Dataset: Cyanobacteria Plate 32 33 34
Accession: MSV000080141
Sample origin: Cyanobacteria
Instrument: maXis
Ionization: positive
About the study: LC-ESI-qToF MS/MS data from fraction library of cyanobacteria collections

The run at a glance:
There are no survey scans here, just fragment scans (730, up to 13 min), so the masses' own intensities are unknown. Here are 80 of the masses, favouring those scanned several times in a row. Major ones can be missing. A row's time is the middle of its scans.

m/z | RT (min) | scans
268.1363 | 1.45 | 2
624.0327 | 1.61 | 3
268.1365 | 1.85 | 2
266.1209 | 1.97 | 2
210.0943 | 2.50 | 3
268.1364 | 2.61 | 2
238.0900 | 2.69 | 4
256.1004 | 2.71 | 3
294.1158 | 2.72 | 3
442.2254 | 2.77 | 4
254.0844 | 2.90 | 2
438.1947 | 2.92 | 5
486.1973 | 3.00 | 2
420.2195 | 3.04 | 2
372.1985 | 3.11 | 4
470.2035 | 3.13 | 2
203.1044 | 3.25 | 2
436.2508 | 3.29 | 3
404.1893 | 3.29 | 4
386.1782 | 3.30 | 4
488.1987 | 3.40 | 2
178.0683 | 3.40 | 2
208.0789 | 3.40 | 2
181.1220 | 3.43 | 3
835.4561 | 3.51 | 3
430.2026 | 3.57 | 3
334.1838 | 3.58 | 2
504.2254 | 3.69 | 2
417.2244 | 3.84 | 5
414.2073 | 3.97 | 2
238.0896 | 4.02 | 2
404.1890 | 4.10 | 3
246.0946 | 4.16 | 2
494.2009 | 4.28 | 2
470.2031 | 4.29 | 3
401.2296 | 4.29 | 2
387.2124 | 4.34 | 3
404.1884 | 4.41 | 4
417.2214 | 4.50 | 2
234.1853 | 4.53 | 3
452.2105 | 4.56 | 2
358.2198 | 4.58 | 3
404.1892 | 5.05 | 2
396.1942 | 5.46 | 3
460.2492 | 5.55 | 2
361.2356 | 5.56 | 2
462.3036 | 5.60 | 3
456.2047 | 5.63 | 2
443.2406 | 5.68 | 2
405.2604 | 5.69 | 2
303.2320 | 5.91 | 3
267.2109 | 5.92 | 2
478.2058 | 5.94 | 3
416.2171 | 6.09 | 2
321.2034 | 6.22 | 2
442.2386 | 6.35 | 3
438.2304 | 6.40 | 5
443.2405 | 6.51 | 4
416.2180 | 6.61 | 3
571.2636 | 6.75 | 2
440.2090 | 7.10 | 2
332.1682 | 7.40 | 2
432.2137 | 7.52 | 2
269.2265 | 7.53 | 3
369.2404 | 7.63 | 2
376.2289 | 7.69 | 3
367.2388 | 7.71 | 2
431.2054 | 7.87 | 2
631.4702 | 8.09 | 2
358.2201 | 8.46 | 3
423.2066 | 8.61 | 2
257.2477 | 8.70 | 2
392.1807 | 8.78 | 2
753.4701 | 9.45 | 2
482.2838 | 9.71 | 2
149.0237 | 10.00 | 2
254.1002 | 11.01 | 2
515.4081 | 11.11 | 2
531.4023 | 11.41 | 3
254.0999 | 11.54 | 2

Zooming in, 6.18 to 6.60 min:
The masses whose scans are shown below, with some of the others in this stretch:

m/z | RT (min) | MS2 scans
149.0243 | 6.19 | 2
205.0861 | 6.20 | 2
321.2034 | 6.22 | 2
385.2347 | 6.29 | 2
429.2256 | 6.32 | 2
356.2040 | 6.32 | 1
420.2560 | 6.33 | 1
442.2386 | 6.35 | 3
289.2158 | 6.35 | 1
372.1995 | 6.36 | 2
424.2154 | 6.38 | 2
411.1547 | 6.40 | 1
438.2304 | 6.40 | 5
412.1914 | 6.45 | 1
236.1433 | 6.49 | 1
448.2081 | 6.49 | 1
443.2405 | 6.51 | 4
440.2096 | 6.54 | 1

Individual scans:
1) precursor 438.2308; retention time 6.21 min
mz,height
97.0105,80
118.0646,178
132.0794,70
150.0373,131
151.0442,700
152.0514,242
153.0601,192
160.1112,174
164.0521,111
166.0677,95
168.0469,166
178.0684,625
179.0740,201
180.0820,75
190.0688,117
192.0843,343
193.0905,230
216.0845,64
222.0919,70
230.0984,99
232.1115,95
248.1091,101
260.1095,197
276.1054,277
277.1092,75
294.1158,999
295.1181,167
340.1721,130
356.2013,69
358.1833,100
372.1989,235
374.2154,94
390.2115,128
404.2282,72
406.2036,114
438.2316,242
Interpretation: Mass differences fit CH4O to 406.2036. Candidate ion formulas, none certain: C23H36NO5S+, score 0.55. Top candidate: [M+H]+ of C23H35NO5S. Assuming C23H36NO5S+: peaks explained: 406.2036 C22H32NO4S+, 390.2115 C22H32NO3S+, 374.2154 C22H32NO2S+, 372.1989 C22H30NO2S+, 358.1833 C21H28NO2S+, 340.1721 C21H26NOS+, 294.1158 C15H20NO3S+, 276.1054 C15H18NO2S+, 260.1095 C15H18NOS+, 248.1091 C14H18NOS+, 232.1115 C17H14N+, 230.0984 C14H16NS+, 222.0919 C15H12NO+, 216.0845 C13H14NS+, 193.0905 C8H17O3S+, 192.0843 C11H14NS+, 190.0688 C11H12NS+, 178.0684 C10H12NS+, 164.0521 C9H10NS+, 160.1112 C11H14N+, 150.0373 C8H8NS+, 118.0646 C8H8N+, 97.0105 C5H5S+.

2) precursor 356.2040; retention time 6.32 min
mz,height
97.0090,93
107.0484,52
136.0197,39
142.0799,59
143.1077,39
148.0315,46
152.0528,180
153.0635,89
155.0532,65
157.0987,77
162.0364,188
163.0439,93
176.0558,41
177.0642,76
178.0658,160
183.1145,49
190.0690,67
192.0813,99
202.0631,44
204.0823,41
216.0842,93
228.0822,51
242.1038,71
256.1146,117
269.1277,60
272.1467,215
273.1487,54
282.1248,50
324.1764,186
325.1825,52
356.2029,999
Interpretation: Mass differences fit CH4O to 324.1764. Candidate ion formulas, none certain: C22H30NOS+, score 0.34.

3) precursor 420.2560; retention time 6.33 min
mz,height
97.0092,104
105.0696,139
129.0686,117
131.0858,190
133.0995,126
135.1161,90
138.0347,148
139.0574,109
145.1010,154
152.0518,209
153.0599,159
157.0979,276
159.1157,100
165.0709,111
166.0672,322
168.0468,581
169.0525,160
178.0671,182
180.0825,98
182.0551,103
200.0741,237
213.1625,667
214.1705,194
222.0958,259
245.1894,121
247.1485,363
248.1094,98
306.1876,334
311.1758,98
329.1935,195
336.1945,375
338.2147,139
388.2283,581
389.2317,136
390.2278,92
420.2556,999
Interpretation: Mass differences fit CH4O to 388.2283, C3H9NO2 to 329.1935. Small ions: 165.0709 C13H9+, 145.1010 C11H13+, 135.1161 C10H15+, 131.0858 C10H11+, 105.0696 C8H9+.

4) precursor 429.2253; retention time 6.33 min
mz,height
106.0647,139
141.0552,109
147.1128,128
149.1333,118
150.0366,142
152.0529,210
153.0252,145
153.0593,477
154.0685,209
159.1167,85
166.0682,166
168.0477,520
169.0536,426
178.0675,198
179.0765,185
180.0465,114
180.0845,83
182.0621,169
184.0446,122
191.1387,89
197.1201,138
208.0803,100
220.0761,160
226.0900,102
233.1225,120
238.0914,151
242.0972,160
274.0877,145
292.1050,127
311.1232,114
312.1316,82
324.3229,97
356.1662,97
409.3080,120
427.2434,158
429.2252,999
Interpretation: Small ions: 159.1167 C12H15+, 149.1333 C11H17+, 141.0552 C7H9O3+, 106.0647 C7H8N+.

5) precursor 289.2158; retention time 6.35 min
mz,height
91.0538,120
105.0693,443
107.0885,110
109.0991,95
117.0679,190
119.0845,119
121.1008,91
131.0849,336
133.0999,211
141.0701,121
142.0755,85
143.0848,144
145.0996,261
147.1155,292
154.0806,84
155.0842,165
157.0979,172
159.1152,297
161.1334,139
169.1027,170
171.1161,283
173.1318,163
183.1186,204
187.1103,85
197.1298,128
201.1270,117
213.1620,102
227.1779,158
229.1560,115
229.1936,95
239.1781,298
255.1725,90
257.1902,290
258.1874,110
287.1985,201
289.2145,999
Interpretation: The ion is C19H29O2+.

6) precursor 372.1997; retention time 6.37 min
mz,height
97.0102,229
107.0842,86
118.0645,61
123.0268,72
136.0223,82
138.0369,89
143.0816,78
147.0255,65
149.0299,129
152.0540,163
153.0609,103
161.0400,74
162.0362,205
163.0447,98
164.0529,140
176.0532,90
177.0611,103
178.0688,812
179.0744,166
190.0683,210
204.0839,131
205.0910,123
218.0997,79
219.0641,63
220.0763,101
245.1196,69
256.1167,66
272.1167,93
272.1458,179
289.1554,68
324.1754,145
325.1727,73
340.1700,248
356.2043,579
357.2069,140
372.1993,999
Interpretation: Tentative composition C22H30NO2S+. Estimated probability 0.57.
Chance of each structure for C22H29NO2S [M+H]+: CC(=O)OC1CCC2C3CCC4=Cc5sncc5CC4(C)C3CCC12C: 0.13 | COC1Cc2sccc2C2(CCN(CCCCc3ccccc3)CC2)O1: 0.07 | C=S(CC(C)(C)C=O)c1ccc(N(C)C)cc1Cc1ccc(OC)cc1: 0.03 | other: 0.77
Peak assignments: 97.0102 C5H5S+ | 118.0645 C8H8N+ | 123.0268 C7H7S+ | 136.0223 C7H6NS+ | 138.0369 C7H8NS+ | 147.0255 C9H7S+ | 149.0299 C8H7NS+• | 162.0362 C9H8NS+ | 163.0447 C9H9NS+• | 164.0529 C9H10NS+ | 176.0532 C10H10NS+ loss of C12H20O2 | 177.0611 C10H11NS+• | 178.0688 C10H12NS+ loss of C12H18O2 | 190.0683 C11H12NS+ loss of C11H18O2 | 204.0839 C12H14NS+ loss of C10H16O2 | 205.0910 C12H15NS+• | 218.0997 C13H16NS+ loss of C9H14O2 | 256.1167 C16H18NS+ loss of C6H12O2 | 272.1458 C17H22NS+ loss of C5H8O2 | 372.1993 precursor

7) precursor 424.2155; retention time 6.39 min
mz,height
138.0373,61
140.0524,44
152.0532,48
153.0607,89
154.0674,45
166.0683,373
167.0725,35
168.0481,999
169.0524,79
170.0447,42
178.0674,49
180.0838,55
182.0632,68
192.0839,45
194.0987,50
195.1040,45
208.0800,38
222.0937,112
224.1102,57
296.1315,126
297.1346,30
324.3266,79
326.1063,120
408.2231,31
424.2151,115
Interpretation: Tentative composition C22H34NO5S+. This ion alone may not settle the call. Estimated probability 0.67.
Peak assignments: 138.0373 C7H8NS+ | 140.0524 C7H10NS+ | 154.0674 C8H12NS+ | 170.0447 C7H8NO4+ | 178.0674 C10H12NS+ | 180.0838 C10H14NS+ | 182.0632 C9H12NOS+ | 192.0839 C11H14NS+ | 194.0987 C11H16NS+ | 222.0937 C12H16NOS+ | 224.1102 C12H18NOS+ | 296.1315 C15H22NO3S+ loss of C7H12O2 | 326.1063 C15H20NO5S+ loss of C7H14 | 424.2151 precursor

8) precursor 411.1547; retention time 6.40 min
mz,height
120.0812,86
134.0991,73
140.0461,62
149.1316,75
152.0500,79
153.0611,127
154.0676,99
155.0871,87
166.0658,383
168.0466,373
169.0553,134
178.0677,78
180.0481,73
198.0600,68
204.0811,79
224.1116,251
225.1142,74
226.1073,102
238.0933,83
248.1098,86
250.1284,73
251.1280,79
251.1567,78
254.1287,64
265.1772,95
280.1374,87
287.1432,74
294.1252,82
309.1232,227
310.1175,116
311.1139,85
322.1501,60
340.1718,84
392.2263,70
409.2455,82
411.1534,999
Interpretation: Small ions: 120.0812 C8H10N+.

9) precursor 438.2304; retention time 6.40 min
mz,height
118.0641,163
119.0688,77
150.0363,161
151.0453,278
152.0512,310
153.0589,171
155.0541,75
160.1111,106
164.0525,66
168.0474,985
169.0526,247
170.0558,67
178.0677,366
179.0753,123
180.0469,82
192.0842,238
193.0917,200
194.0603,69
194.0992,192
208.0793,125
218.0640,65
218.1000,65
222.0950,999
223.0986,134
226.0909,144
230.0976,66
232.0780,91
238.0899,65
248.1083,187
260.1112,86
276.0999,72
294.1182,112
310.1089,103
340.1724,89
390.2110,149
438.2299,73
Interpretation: Candidate ion formulas, none certain: C23H36NO5S+, score 0.44.

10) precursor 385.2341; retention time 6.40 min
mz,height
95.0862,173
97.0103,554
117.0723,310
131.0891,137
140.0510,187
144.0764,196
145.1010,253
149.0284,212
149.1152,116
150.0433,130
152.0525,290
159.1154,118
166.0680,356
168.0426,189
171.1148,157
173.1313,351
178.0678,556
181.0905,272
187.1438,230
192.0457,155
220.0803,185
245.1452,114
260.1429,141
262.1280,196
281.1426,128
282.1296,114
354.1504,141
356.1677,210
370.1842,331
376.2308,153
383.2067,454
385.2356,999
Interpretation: Small ions: 145.1010 C11H13+, 95.0862 C7H11+.

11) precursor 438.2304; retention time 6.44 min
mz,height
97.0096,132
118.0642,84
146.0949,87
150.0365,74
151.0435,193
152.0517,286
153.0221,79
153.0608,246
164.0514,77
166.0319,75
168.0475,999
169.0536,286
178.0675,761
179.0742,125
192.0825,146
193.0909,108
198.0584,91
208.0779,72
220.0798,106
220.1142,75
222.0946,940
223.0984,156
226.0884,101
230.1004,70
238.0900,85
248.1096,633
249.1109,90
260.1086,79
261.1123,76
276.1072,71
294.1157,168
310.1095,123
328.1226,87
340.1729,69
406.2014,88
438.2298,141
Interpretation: Candidate ion formulas, none certain: C23H36NO5S+, score 0.38.

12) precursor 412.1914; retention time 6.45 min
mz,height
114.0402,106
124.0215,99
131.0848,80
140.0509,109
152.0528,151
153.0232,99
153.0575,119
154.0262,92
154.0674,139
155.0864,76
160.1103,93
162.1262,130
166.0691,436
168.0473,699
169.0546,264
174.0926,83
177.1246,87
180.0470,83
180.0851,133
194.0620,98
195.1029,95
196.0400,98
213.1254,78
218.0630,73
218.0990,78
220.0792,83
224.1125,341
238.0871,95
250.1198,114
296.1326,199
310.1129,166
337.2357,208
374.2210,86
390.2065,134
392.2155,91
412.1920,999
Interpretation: Small ions: 155.0864 C12H11+, 131.0848 C10H11+.

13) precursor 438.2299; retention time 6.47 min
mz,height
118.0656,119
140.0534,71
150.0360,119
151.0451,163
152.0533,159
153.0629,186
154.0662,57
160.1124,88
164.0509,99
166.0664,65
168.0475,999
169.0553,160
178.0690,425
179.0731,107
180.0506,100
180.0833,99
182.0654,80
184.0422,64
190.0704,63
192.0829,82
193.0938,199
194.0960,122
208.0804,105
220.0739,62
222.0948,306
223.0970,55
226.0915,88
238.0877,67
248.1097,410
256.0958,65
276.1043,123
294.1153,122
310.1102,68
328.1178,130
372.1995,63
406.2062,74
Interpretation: Small ions: 160.1124 C11H14N+, 118.0656 C8H8N+.

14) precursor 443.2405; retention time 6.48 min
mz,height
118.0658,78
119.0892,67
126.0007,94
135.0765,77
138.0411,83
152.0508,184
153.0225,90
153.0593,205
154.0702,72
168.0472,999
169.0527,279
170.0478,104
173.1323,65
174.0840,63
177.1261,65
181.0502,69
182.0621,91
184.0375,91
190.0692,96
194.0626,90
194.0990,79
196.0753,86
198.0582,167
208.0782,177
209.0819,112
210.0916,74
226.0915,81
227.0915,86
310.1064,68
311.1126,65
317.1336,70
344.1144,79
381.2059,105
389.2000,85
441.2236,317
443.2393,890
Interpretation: Small ions: 173.1323 C13H17+, 118.0658 C8H8N+.

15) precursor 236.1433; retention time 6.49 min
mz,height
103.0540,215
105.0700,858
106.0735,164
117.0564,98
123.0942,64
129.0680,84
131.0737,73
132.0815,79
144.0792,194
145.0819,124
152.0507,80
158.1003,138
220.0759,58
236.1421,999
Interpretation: Candidate ion formulas, none certain: C17H18N+, score 0.93. Top candidate: [M+H]+ of C17H17N. Assuming C17H18N+: peaks explained: 132.0815 C9H10N+, 105.0700 C8H9+, 103.0540 C8H7+.

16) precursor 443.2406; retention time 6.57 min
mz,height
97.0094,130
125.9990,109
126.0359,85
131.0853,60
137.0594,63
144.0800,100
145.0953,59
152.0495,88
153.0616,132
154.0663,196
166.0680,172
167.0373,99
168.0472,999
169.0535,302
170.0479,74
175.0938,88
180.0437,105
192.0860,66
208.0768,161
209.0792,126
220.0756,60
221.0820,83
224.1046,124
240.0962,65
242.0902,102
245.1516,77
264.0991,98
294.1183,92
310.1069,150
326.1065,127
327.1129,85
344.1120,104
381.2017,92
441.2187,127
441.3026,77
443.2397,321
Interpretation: Small ions: 144.0800 C10H10N+, 131.0853 C10H11+.

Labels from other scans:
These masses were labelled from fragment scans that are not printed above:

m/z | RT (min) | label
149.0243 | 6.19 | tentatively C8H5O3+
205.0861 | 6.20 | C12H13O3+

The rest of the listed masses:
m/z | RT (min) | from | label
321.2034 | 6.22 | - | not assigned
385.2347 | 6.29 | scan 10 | not assigned
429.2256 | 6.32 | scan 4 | not assigned
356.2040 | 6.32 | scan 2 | not assigned
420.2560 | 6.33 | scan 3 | not assigned
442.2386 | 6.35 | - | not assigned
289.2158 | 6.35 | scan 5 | probably C19H29O2+
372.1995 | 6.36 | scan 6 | tentatively C22H30NO2S+
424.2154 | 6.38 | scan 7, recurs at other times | tentatively C22H34NO5S+ (perhaps background, or a peak's tail)
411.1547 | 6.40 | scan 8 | not assigned
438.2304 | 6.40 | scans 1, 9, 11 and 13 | not assigned
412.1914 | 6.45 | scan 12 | not assigned
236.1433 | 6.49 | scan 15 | not assigned
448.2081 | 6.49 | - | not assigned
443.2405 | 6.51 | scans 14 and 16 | not assigned
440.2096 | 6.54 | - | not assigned